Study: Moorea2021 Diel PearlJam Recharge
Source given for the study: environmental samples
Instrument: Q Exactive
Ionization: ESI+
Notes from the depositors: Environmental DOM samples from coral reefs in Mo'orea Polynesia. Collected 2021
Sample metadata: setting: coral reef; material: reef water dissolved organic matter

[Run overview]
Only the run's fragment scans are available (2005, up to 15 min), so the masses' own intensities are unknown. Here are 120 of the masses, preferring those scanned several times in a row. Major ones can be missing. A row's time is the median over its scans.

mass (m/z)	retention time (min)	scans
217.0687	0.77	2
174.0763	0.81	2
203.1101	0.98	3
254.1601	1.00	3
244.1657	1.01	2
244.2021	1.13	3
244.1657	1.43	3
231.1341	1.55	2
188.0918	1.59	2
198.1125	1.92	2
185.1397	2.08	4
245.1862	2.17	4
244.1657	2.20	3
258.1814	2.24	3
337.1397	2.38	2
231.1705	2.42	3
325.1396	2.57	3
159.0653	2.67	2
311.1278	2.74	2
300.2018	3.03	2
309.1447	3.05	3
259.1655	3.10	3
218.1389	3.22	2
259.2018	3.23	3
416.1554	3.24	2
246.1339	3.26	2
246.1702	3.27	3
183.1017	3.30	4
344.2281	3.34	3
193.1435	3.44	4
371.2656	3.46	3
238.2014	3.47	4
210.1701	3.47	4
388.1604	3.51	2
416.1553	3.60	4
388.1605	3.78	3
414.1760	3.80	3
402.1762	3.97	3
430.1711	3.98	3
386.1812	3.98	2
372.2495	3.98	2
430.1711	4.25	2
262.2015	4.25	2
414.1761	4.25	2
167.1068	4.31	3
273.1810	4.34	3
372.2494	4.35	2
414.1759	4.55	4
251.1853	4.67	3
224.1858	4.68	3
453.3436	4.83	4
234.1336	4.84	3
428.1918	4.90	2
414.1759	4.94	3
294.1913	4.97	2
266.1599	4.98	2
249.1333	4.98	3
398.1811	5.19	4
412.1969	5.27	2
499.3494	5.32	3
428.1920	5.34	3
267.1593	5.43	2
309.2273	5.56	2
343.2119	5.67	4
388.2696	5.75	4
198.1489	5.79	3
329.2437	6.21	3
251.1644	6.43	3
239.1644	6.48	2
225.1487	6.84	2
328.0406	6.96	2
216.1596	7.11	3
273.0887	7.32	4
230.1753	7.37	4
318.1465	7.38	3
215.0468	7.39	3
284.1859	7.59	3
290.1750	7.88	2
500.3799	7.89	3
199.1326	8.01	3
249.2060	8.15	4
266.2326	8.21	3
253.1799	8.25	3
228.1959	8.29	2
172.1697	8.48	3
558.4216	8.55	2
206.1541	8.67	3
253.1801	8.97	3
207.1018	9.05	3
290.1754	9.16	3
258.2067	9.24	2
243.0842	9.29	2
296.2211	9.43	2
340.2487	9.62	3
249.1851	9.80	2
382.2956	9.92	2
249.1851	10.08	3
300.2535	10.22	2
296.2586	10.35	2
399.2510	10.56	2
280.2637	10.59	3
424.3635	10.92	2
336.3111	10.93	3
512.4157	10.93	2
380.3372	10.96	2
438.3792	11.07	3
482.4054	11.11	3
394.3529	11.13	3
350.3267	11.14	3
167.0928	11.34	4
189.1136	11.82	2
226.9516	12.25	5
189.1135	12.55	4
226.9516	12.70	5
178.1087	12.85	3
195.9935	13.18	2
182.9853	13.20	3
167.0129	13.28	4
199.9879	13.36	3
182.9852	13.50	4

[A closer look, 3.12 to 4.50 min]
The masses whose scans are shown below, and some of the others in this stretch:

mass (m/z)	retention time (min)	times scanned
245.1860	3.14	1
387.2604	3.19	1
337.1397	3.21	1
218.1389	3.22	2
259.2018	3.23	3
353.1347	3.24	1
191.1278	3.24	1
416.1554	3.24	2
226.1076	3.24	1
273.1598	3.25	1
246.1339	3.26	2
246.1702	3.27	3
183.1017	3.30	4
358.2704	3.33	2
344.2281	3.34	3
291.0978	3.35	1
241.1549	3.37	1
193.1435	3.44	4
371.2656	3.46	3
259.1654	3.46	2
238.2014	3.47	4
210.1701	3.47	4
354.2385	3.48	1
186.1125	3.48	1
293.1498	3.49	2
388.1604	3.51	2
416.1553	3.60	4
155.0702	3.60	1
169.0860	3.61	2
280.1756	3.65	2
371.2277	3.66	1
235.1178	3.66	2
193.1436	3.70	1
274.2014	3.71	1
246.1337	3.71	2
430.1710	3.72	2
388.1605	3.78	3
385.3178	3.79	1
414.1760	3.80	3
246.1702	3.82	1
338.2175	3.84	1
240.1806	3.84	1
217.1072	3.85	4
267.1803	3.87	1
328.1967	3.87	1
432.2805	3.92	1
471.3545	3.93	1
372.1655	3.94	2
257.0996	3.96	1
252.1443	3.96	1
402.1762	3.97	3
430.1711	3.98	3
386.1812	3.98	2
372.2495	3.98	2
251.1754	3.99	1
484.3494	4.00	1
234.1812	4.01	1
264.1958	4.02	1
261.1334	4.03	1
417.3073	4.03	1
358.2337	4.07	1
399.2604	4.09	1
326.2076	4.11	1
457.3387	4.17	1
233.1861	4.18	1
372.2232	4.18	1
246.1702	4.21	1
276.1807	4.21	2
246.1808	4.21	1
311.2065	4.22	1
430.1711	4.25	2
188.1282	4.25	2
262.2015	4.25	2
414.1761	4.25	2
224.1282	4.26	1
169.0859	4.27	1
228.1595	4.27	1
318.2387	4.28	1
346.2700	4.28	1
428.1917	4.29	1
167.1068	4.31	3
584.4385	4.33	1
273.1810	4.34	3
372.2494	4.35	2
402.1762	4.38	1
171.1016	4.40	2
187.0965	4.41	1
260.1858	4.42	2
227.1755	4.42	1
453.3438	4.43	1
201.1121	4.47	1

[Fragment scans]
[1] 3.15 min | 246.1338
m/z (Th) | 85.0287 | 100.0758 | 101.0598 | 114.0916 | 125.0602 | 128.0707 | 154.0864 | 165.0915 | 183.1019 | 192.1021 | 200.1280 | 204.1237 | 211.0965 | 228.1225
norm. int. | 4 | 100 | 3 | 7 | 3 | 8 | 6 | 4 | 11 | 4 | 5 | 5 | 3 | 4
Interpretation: Likely formula C11H19NO5 ([M+H]+, ion C11H20NO5+).
Assigned peaks:
  204.1237 = C9H18NO4+ (C2H2O lost)
  200.1280 = C10H18NO3+ (CH2O2 lost)
  183.1019 = C10H15O3+ (CH5NO2 lost)
  154.0864 = C8H12NO2+ (C3H8O3 lost)
  128.0707 = C6H10NO2+
  114.0916 = C6H12NO+
  100.0758 = C5H10NO+
  85.0287 = C4H5O2+

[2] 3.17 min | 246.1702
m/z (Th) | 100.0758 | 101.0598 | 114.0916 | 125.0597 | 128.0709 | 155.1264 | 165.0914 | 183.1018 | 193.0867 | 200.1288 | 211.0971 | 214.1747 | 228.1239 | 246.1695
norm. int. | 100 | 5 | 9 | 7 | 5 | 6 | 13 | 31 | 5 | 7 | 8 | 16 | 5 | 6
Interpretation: Composition C12H24NO4+; not identified further.
Assigned peaks:
  246.1695 = C12H24NO4+ precursor
  200.1288 = C10H18NO3+ (C2H6O lost)
  183.1018 = C10H15O3+
  165.0914 = C10H13O2+
  128.0709 = C6H10NO2+
  125.0597 = C7H9O2+
  114.0916 = C6H12NO+
  101.0598 = C5H9O2+
  100.0758 = C5H10NO+

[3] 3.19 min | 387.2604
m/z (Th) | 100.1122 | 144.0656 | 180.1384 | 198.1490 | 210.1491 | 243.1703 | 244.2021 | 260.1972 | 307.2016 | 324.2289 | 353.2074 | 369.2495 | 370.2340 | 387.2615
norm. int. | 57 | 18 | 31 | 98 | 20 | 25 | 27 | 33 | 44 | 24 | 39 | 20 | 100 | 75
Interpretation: Likely formula C18H34N4O5 ([M+H]+, ion C18H35N4O5+).
Assigned peaks:
  387.2615 = C18H35N4O5+ precursor
  370.2340 = C18H32N3O5+ (NH3 lost)
  369.2495 = C18H33N4O4+ (H2O lost)
  324.2289 = C17H30N3O3+ (CH5NO2 lost)
  307.2016 = C17H27N2O3+
  260.1972 = C12H26N3O3+
  244.2021 = C12H26N3O2+
  243.1703 = C12H23N2O3+
  210.1491 = C12H20NO2+
  198.1490 = C11H20NO2+
  180.1384 = C11H18NO+
  144.0656 = C6H10NO3+
  100.1122 = C6H14N+

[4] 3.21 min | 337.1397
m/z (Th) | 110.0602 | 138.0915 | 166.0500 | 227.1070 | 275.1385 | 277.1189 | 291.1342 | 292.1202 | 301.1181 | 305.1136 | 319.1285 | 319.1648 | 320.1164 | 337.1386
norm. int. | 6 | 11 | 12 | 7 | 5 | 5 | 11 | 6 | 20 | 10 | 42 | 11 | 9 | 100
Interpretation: Composition C16H21N2O6+; not identified further.
Assigned peaks:
  337.1386 = C16H21N2O6+ precursor
  319.1285 = C16H19N2O5+ (H2O lost)
  305.1136 = C15H17N2O5+ (CH4O lost)
  301.1181 = C16H17N2O4+ (2 H2O lost)
  291.1342 = C15H19N2O4+ (CH2O2 lost)
  277.1189 = C14H17N2O4+ (C2H4O2 lost)
  275.1385 = C15H19N2O3+ (CH2O3 lost)
  227.1070 = C15H15O2+
  166.0500 = C8H8NO3+
  138.0915 = C8H12NO+
  110.0602 = C6H8NO+

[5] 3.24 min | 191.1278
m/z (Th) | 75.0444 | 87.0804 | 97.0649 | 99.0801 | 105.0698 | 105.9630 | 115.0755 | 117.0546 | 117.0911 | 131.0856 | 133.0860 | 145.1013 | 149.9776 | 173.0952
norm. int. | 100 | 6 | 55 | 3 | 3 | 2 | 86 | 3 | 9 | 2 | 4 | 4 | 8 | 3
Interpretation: Composition C9H19O4+; not identified further.
Assigned peaks:
  117.0911 = C6H13O2+ (C3H6O2 lost)
  115.0755 = C6H11O2+ (C3H8O2 lost)
  97.0649 = C6H9O+
  87.0804 = C5H11O+
  75.0444 = C3H7O2+

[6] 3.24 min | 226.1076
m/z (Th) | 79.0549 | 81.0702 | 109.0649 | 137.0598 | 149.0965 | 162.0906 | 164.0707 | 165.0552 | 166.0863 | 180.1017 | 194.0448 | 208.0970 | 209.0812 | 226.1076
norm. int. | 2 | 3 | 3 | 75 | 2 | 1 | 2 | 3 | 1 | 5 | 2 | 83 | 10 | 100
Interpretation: Composition C11H16NO4+; not identified further.
Assigned peaks:
  226.1076 = C11H16NO4+ precursor
  209.0812 = C11H13O4+ (NH3 lost)
  208.0970 = C11H14NO3+ (H2O lost)
  180.1017 = C10H14NO2+ (CH2O2 lost)
  165.0552 = C9H9O3+ (C2H7NO lost)
  137.0598 = C8H9O2+ (C3H7NO2 lost)

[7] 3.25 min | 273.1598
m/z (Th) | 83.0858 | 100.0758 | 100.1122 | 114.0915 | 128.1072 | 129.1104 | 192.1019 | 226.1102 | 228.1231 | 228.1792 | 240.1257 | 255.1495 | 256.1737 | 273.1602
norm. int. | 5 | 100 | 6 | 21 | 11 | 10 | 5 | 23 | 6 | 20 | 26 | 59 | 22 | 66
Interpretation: Tentative composition C16H21N2O2+.
Assigned peaks:
  273.1602 = C16H21N2O2+ precursor
  255.1495 = C16H19N2O+ (H2O lost)
  240.1257 = C15H16N2O+•
  226.1102 = C14H14N2O+•
  192.1019 = C11H14NO2+ (C5H7N lost)
  128.1072 = C7H14NO+
  114.0915 = C6H12NO+
  100.1122 = C6H14N+
  100.0758 = C5H10NO+
  83.0858 = C6H11+

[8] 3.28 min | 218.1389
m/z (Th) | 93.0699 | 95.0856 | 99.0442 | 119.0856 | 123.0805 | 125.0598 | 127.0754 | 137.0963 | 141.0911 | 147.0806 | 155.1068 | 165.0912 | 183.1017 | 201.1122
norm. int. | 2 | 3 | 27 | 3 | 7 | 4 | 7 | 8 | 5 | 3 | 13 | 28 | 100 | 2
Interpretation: Composition C10H20NO4+; not identified further.
Assigned peaks:
  183.1017 = C10H15O3+ (H2O + NH3 lost)
  165.0912 = C10H13O2+ (2 H2O + NH3 lost)
  155.1068 = C9H15O2+ (CH5NO2 lost)
  141.0911 = C8H13O2+ (C2H7NO2 lost)
  137.0963 = C9H13O+
  127.0754 = C7H11O2+ (C3H9NO2 lost)
  123.0805 = C8H11O+
  99.0442 = C5H7O2+

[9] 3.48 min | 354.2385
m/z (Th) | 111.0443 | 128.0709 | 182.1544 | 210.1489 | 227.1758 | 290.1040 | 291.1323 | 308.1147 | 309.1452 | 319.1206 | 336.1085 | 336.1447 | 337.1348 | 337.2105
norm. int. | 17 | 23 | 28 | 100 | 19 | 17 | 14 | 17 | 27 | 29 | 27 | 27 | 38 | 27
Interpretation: Likely formula C18H31N3O4 ([M+H]+, ion C18H32N3O4+).

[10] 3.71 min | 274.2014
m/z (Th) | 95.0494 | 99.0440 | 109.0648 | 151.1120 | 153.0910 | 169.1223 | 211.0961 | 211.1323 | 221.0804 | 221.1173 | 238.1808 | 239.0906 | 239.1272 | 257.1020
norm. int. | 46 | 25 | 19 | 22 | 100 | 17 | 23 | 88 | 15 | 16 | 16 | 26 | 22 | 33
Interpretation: Composition C14H28NO4+; not identified further. A better scan would help confirm this.

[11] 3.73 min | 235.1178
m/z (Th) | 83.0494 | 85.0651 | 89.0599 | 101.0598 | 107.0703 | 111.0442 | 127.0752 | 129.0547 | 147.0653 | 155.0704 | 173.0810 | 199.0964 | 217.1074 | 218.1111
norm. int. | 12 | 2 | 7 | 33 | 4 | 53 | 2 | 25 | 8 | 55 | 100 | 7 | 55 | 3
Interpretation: Tentatively 6-[2-(2-hydroxyethoxy)ethoxy]-6-oxohexanoic acid, O=C(O)CCCCC(=O)OCCOCCO (C10H18O6, [M+H]+).
Assigned peaks:
  217.1074 = C10H17O5+ (H2O lost)
  199.0964 = C10H15O4+ (2 H2O lost)
  173.0810 = C8H13O4+ (C2H6O2 lost)
  155.0704 = C8H11O3+
  147.0653 = C6H11O4+ (C4H8O2 lost)
  129.0547 = C6H9O3+
  111.0442 = C6H7O2+
  101.0598 = C5H9O2+
  89.0599 = C4H9O2+
  83.0494 = C5H7O+
Candidates for C10H18O6 [M+H]+, with the chance of each:
  6-[2-(2-hydroxyethoxy)ethoxy]-6-oxohexanoic acid, O=C(O)CCCCC(=O)OCCOCCO 0.53
  bis(2-hydroxyethyl) hexanedioate, O=C(CCCCC(=O)OCCO)OCCO 0.18
  not listed 0.29

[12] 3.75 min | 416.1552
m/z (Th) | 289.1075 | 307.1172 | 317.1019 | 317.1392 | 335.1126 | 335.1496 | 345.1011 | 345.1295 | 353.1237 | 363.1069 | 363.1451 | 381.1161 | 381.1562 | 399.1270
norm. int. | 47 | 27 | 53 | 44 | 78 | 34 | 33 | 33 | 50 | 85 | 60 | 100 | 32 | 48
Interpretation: Likely formula C18H22O10 ([M+NH4]+, ion C18H26NO10+).
Assigned peaks:
  363.1069 = C18H19O8+ (2 H2O + NH3 lost)
  353.1237 = C17H21O8+ (CH5NO2 lost)
  335.1126 = C17H19O7+
  317.1019 = C17H17O6+
  307.1172 = C16H19O6+
  289.1075 = C16H17O5+

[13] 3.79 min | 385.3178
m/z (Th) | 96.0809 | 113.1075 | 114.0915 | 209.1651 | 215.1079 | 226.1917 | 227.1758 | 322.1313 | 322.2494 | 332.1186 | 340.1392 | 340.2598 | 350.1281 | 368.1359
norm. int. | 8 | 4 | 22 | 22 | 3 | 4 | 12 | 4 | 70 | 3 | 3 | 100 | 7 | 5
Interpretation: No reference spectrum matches. Tentative formulas, best first: C20H41N4O3+, score 0.36. Precursor loses C2H7N to 340.2598. By mass alone: 114.0915 C6H12NO+, 96.0809 C6H10N+.

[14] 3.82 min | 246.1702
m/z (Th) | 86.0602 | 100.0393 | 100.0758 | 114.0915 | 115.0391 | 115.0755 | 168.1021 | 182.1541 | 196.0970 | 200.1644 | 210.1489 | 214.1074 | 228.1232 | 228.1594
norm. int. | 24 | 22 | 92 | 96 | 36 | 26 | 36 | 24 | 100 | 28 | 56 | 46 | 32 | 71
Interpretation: Composition C12H24NO4+; not identified further.
Assigned peaks:
  228.1594 = C12H22NO3+ (H2O lost)
  210.1489 = C12H20NO2+ (2 H2O lost)
  200.1644 = C11H22NO2+ (CH2O2 lost)
  182.1541 = C11H20NO+ (CH2O2 + H2O lost)
  168.1021 = C9H14NO2+
  115.0755 = C6H11O2+
  115.0391 = C5H7O3+
  114.0915 = C6H12NO+
  100.0758 = C5H10NO+
  100.0393 = C4H6NO2+
  86.0602 = C4H8NO+

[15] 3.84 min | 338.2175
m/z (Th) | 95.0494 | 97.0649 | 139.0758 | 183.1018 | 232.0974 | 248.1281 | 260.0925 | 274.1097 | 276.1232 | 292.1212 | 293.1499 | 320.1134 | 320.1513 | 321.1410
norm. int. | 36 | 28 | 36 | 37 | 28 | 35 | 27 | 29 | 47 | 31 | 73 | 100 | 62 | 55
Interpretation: Tentative composition C15H32NO7+. Another ion of the same compound would help confirm this.

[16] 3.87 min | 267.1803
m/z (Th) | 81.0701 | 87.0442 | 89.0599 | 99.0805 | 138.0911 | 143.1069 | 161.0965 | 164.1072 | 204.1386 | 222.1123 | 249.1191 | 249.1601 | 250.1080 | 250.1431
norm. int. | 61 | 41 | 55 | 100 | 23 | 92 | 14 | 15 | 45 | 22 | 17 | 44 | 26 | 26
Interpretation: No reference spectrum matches. Tentative formulas, best first: C12H27O6+, score 0.24. By mass alone: 164.1072 C10H14NO+, 89.0599 C4H9O2+. Possible markers: 89.0599 (polyethylene glycol unit).

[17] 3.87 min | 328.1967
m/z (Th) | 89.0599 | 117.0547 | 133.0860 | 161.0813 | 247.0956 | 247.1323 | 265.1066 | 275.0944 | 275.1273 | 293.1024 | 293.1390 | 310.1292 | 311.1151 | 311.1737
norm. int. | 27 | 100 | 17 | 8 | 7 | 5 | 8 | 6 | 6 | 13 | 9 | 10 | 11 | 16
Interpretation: [M+NH4]+ of C13H26O8; a weak lead is COC(=O)COCCOCCOCCOCCOCCO or something close to it.
Assigned peaks:
  161.0813 = C7H13O4+
  133.0860 = C6H13O3+
  117.0547 = C5H9O3+
  89.0599 = C4H9O2+
Candidates for C13H26O8 [M+NH4]+, with the chance of each:
  COC(=O)COCCOCCOCCOCCOCCO 0.24
  not listed 0.76

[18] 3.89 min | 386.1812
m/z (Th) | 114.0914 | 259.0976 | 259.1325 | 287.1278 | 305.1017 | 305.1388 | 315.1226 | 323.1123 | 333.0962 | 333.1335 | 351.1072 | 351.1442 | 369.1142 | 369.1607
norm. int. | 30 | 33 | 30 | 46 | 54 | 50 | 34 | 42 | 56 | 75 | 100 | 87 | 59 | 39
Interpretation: Composition C18H28NO8+; not identified further.
Assigned peaks:
  351.1442 = C18H23O7+ (H2O + NH3 lost)
  333.1335 = C18H21O6+ (2 H2O + NH3 lost)
  323.1123 = C16H19O7+
  315.1226 = C18H19O5+
  305.1388 = C17H21O5+
  305.1017 = C16H17O6+
  287.1278 = C17H19O4+
  259.1325 = C16H19O3+
  259.0976 = C15H15O4+

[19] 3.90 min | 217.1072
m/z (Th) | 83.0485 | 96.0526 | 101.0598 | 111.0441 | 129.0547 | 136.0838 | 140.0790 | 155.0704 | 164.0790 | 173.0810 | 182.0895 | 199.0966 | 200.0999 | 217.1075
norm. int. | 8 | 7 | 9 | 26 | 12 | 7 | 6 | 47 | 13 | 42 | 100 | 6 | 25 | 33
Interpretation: Tentative composition C10H17O5+. A better scan would help confirm this.

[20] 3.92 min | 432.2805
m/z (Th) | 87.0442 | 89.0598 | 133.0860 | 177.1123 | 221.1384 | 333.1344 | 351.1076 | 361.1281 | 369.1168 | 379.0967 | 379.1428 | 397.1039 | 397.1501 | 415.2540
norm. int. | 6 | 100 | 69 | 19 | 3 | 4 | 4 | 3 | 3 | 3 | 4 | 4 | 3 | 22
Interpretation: [M+NH4]+ of C18H38O10, probably Nonaethylene glycol, OCCOCCOCCOCCOCCOCCOCCOCCOCCO.
Assigned peaks:
  415.2540 = C18H39O10+ (NH3 lost)
  177.1123 = C8H17O4+ from *CCOCCOCCOCCO
  133.0860 = C6H13O3+ from *CCOCCOCCO
  89.0598 = C4H9O2+ from *CCOCCO
  87.0442 = C4H7O2+
Candidates for C18H38O10 [M+NH4]+, with the chance of each:
  Nonaethylene glycol, OCCOCCOCCOCCOCCOCCOCCOCCOCCO 0.86
  not listed 0.14

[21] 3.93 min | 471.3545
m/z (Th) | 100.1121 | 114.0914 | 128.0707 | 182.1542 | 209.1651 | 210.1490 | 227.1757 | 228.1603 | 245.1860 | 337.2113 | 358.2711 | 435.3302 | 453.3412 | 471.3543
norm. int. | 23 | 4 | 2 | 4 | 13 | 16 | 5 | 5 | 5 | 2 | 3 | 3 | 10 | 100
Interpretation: [M+H]+ of C24H46N4O5; a weak lead is NCCCCCCNC(=O)CCCCC(=O)NCCCCCCNC(=O)CCCCC(=O)O or something close to it.
Assigned peaks:
  471.3543 = C24H47N4O5+ precursor
  358.2711 = C18H36N3O4+
  245.1860 = C12H25N2O3+
  228.1603 = C12H22NO3+
  227.1757 = C12H23N2O2+
  210.1490 = C12H20NO2+
  209.1651 = C12H21N2O+
  182.1542 = C11H20NO+
  128.0707 = C6H10NO2+
  114.0914 = C6H12NO+
  100.1121 = C6H14N+
Candidates for C24H46N4O5 [M+H]+, with the chance of each:
  NCCCCCCNC(=O)CCCCC(=O)NCCCCCCNC(=O)CCCCC(=O)O 0.40
  not listed 0.60

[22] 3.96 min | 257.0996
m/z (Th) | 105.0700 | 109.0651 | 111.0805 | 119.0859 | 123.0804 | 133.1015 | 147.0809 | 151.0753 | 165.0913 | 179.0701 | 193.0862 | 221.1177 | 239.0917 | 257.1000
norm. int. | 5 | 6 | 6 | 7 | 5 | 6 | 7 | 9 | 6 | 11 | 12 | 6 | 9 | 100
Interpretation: Likely formula C10H18O6 ([M+Na]+, ion C10H18NaO6+). Another ion of the same compound would help confirm this.
Assigned peaks:
  257.1000 = C10H18NaO6+ precursor
  179.0701 = C10H11O3+
  165.0913 = C10H13O2+
  151.0753 = C9H11O2+
  123.0804 = C8H11O+
  119.0859 = C9H11+
  111.0805 = C7H11O+
  109.0651 = C7H9O+
  105.0700 = C8H9+

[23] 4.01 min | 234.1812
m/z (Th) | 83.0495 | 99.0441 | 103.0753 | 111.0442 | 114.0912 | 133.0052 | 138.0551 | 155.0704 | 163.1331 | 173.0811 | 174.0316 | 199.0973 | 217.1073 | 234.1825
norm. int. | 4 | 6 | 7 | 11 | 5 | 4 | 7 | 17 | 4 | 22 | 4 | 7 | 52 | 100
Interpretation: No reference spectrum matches. No confident formula. By mass alone: 163.1331 C8H19O3+, 114.0912 C6H12NO+, 103.0753 C5H11O2+, 83.0495 C5H7O+.

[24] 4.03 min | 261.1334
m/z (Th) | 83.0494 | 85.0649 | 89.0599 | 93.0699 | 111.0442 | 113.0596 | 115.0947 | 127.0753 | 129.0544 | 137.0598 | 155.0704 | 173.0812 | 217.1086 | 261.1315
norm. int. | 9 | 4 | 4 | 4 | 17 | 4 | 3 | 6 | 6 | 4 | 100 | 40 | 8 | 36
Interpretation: Likely magnesium adduct ion: MgC12H19N3O2+.

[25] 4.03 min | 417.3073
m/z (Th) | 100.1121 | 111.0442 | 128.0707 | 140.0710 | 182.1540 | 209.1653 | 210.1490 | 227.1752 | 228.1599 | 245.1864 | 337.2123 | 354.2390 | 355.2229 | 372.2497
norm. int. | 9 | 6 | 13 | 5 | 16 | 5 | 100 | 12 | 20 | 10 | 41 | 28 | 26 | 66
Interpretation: Tentative composition C20H41N4O5+. A better scan would help confirm this.
Assigned peaks:
  372.2497 = C18H34N3O5+ (C2H7N lost)
  354.2390 = C18H32N3O4+
  245.1864 = C12H25N2O3+
  228.1599 = C12H22NO3+
  227.1752 = C12H23N2O2+
  210.1490 = C12H20NO2+
  209.1653 = C12H21N2O+
  182.1540 = C11H20NO+
  140.0710 = C7H10NO2+
  128.0707 = C6H10NO2+
  111.0442 = C6H7O2+
  100.1121 = C6H14N+

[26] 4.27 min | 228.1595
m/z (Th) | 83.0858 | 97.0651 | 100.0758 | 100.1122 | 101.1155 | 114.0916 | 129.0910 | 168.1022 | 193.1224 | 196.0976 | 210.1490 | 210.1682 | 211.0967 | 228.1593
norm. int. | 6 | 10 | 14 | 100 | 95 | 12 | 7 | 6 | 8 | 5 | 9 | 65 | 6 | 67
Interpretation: Composition C12H22NO3+; not identified further.

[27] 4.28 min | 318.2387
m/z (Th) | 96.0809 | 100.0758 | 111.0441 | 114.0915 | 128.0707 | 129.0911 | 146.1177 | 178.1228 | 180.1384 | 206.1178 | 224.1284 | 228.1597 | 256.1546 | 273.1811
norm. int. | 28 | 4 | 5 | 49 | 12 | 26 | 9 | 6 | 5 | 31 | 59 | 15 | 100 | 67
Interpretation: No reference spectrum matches. Tentative formulas, best first: C15H32N3O4+, score 0.10. Precursor loses C2H7N to 273.1811. By mass alone: 146.1177 C7H16NO2+, 129.0911 C7H13O2+, 128.0707 C6H10NO2+, 114.0915 C6H12NO+, 96.0809 C6H10N+.

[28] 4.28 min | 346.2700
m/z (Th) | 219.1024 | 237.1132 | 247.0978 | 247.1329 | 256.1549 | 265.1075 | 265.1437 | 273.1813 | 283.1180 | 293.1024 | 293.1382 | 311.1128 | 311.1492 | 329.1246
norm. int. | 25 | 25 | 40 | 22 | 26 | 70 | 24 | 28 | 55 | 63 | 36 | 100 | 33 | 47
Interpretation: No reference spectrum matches. No confident formula.

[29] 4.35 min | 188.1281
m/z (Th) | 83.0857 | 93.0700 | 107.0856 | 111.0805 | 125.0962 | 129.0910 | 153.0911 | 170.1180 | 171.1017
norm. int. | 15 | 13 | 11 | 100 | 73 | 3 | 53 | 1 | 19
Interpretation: Composition C9H18NO3+; not identified further.
Assigned peaks:
  171.1017 = C9H15O3+ (NH3 lost)
  153.0911 = C9H13O2+ (H2O + NH3 lost)
  125.0962 = C8H13O+ (CH5NO2 lost)
  111.0805 = C7H11O+ (C2H7NO2 lost)
  107.0856 = C8H11+
  93.0700 = C7H9+
  83.0857 = C6H11+

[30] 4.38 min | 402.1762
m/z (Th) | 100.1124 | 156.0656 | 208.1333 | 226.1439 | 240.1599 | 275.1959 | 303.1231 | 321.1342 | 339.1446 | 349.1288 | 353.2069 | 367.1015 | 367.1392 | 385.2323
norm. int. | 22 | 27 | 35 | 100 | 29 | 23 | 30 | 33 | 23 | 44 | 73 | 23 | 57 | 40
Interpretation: Composition C18H28NO9+; not identified further.
Assigned peaks:
  367.1392 = C18H23O8+ (H2O + NH3 lost)
  349.1288 = C18H21O7+ (2 H2O + NH3 lost)
  339.1446 = C17H23O7+ (CH5NO2 lost)
  321.1342 = C17H21O6+
  303.1231 = C17H19O5+
  240.1599 = C13H22NO3+
  226.1439 = C12H20NO3+
  208.1333 = C12H18NO2+
  156.0656 = C7H10NO3+

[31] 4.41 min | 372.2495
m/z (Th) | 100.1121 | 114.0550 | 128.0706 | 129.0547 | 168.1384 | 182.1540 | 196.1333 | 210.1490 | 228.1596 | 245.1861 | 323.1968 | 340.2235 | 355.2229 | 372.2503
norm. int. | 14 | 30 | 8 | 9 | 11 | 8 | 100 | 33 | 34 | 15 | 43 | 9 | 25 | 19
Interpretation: Likely formula C18H33N3O5 ([M+H]+, ion C18H34N3O5+).
Assigned peaks:
  372.2503 = C18H34N3O5+ precursor
  355.2229 = C18H31N2O5+ (NH3 lost)
  340.2235 = C17H30N3O4+ (CH4O lost)
  323.1968 = C17H27N2O4+
  245.1861 = C12H25N2O3+
  228.1596 = C12H22NO3+
  210.1490 = C12H20NO2+
  196.1333 = C11H18NO2+
  182.1540 = C11H20NO+
  168.1384 = C10H18NO+
  129.0547 = C6H9O3+
  128.0706 = C6H10NO2+
  114.0550 = C5H8NO2+
  100.1121 = C6H14N+

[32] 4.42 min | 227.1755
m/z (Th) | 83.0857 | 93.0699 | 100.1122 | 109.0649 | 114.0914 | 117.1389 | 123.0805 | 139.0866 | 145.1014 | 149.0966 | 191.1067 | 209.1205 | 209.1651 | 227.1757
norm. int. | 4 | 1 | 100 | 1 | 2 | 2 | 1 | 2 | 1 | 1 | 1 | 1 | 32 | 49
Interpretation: Composition C12H23N2O2+; not identified further.
Assigned peaks:
  227.1757 = C12H23N2O2+ precursor
  209.1651 = C12H21N2O+ (H2O lost)
  100.1122 = C6H14N+
  83.0857 = C6H11+

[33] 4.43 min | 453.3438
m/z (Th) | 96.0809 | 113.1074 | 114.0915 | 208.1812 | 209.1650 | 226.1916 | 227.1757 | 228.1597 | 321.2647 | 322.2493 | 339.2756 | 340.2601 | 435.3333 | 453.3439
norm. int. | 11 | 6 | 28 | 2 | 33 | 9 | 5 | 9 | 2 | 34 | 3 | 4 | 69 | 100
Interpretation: Composition C24H45N4O4+; not identified further.
Assigned peaks:
  453.3439 = C24H45N4O4+ precursor
  435.3333 = C24H43N4O3+ (H2O lost)
  340.2601 = C18H34N3O3+
  339.2756 = C18H35N4O2+
  322.2493 = C18H32N3O2+
  228.1597 = C12H22NO3+
  227.1757 = C12H23N2O2+
  226.1916 = C12H24N3O+
  209.1650 = C12H21N2O+
  114.0915 = C6H12NO+
  113.1074 = C6H13N2+
  96.0809 = C6H10N+

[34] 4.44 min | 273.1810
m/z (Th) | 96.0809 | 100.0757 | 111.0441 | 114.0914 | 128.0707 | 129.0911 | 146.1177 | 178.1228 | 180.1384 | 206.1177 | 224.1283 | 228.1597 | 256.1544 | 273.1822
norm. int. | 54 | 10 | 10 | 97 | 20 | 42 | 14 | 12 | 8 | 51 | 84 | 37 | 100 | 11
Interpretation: Likely formula C13H24N2O4 ([M+H]+, ion C13H25N2O4+).
Assigned peaks:
  273.1822 = C13H25N2O4+ precursor
  256.1544 = C13H22NO4+ (NH3 lost)
  228.1597 = C12H22NO3+ (CH3NO lost)
  224.1283 = C12H18NO3+
  206.1177 = C12H16NO2+
  180.1384 = C11H18NO+ (C2H7NO3 lost)
  178.1228 = C11H16NO+
  146.1177 = C7H16NO2+
  129.0911 = C7H13O2+
  128.0707 = C6H10NO2+
  114.0914 = C6H12NO+
  111.0441 = C6H7O2+
  100.0757 = C5H10NO+
  96.0809 = C6H10N+
Candidates for C13H24N2O4 [M+H]+, with the chance of each:
  COC(=O)CCCCCNC(=O)CCCCC(N)=O (in silico) 0.19
  not listed 0.81

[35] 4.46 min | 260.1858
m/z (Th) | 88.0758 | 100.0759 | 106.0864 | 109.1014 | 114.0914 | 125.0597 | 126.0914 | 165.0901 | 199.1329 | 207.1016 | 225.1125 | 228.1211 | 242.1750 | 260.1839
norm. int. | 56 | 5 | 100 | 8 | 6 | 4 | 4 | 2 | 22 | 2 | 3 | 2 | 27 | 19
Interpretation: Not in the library, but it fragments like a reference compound (O=C(CCCCCCCCCO)N(CCO)CCO) offset by -16.0313 = -CH4. (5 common, 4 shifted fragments) Formula C13H25NO4, [M+H]+. The link is tentative.
Assigned peaks:
  260.1839 = C13H26NO4+ precursor
  242.1750 = C13H24NO3+ (H2O lost)
  199.1329 = C11H19O3+ (C2H7NO lost)
  126.0914 = C7H12NO+
  114.0914 = C6H12NO+
  106.0864 = C4H12NO2+
  100.0759 = C5H10NO+
  88.0758 = C4H10NO+

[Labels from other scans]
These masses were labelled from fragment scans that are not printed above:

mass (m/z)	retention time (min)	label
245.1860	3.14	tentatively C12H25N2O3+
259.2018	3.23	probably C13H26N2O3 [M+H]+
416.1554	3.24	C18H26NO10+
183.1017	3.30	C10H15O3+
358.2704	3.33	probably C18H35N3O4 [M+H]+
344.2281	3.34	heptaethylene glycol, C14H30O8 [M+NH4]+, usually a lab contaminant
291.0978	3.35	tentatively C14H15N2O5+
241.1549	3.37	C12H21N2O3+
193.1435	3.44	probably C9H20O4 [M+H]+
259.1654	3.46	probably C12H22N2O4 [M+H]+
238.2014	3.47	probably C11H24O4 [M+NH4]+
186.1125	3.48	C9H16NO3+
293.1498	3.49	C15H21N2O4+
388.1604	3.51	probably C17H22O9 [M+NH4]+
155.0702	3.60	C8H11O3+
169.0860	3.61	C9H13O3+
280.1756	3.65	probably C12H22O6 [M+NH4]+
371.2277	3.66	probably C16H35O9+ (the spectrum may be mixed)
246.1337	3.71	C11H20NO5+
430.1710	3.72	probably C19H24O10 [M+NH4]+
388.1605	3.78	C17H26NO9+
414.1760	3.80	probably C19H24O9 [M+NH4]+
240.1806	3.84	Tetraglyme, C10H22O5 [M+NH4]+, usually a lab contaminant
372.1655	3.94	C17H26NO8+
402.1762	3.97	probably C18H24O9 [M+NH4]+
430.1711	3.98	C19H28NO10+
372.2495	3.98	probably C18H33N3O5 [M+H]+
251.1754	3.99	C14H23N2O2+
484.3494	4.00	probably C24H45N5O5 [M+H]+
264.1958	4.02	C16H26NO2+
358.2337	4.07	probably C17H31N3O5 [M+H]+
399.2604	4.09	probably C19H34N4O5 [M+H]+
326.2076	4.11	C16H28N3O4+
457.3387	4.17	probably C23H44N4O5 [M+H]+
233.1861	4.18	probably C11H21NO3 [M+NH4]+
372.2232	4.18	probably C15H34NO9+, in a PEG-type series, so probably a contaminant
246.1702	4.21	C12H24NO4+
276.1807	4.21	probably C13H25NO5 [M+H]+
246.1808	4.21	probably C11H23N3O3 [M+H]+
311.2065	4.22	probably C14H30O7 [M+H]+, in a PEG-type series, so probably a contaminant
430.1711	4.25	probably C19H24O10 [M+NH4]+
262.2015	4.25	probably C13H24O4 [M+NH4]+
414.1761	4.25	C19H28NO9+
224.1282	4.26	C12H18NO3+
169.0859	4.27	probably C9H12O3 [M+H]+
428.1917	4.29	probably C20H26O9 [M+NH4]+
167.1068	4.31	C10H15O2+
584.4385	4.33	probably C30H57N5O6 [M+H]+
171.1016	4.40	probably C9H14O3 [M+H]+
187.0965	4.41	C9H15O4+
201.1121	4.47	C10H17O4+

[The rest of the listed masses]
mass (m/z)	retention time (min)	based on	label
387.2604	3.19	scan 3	probably C18H34N4O5 [M+H]+
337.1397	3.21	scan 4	C16H21N2O6+
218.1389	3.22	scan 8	C10H20NO4+
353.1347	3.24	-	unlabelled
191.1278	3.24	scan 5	C9H19O4+
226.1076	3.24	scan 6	C11H16NO4+
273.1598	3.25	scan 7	tentatively C16H21N2O2+
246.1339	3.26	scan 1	probably C11H19NO5 [M+H]+
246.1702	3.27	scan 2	C12H24NO4+
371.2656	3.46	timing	probably [M+NH4]+ of the molecule that gives 354.2385 (C18H31N3O4)
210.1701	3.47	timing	probably [M+NH4]+ of the molecule that gives 193.1435 (C9H20O4)
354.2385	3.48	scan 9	probably C18H31N3O4 [M+H]+
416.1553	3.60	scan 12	probably C18H22O10 [M+NH4]+
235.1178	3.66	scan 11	tentatively 6-[2-(2-hydroxyethoxy)ethoxy]-6-oxohexanoic acid, C10H18O6 [M+H]+, usually a lab contaminant
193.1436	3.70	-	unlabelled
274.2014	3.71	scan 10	probably C14H28NO4+
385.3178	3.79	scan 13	unlabelled
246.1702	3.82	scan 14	C12H24NO4+
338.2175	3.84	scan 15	tentatively C15H32NO7+
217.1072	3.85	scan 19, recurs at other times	tentatively C10H17O5+ (perhaps background, or a peak's tail)
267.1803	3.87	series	probably a PEG-type polymer or detergent, one of a series 44.026 Da apart in neutral mass
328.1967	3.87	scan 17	tentatively COC(=O)COCCOCCOCCOCCOCCO or an isomer, C13H26O8 [M+NH4]+, usually a lab contaminant
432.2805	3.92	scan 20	likely Nonaethylene glycol, C18H38O10 [M+NH4]+, usually a lab contaminant
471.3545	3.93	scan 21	tentatively NCCCCCCNC(=O)CCCCC(=O)NCCCCCCNC(=O)CCCCC(=O)O or an isomer, C24H46N4O5 [M+H]+, usually a lab contaminant
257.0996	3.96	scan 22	probably C10H18O6 [M+Na]+
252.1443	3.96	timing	probably [M+NH4]+ of the molecule that gives 257.0996 (C10H18O6)
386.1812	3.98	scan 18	C18H28NO8+
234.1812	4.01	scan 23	unlabelled
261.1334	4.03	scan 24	probably a magnesium adduct ion
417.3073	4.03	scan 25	tentatively C20H41N4O5+
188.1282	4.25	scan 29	C9H18NO3+
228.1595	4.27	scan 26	probably C12H22NO3+
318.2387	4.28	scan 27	unlabelled
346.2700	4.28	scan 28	unlabelled
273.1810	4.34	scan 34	probably C13H24N2O4 [M+H]+
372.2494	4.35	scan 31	probably C18H33N3O5 [M+H]+
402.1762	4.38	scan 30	C18H28NO9+
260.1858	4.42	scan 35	probably C13H25NO4 [M+H]+
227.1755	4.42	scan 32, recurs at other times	C12H23N2O2+ (perhaps background, or a peak's tail)
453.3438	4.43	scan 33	C24H45N4O4+

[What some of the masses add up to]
- At 3.44 min, 2 masses probably come from one molecule, C9H20O4: 193.1435 [M+H]+ and 210.1701 [M+NH4]+.
- At 3.48 min, 2 masses probably come from one molecule, C18H31N3O4: 354.2385 [M+H]+ and 371.2656 [M+NH4]+.
- At 3.96 min, 2 masses probably come from one molecule, C10H18O6: 257.0996 [M+Na]+ and 252.1443 [M+NH4]+.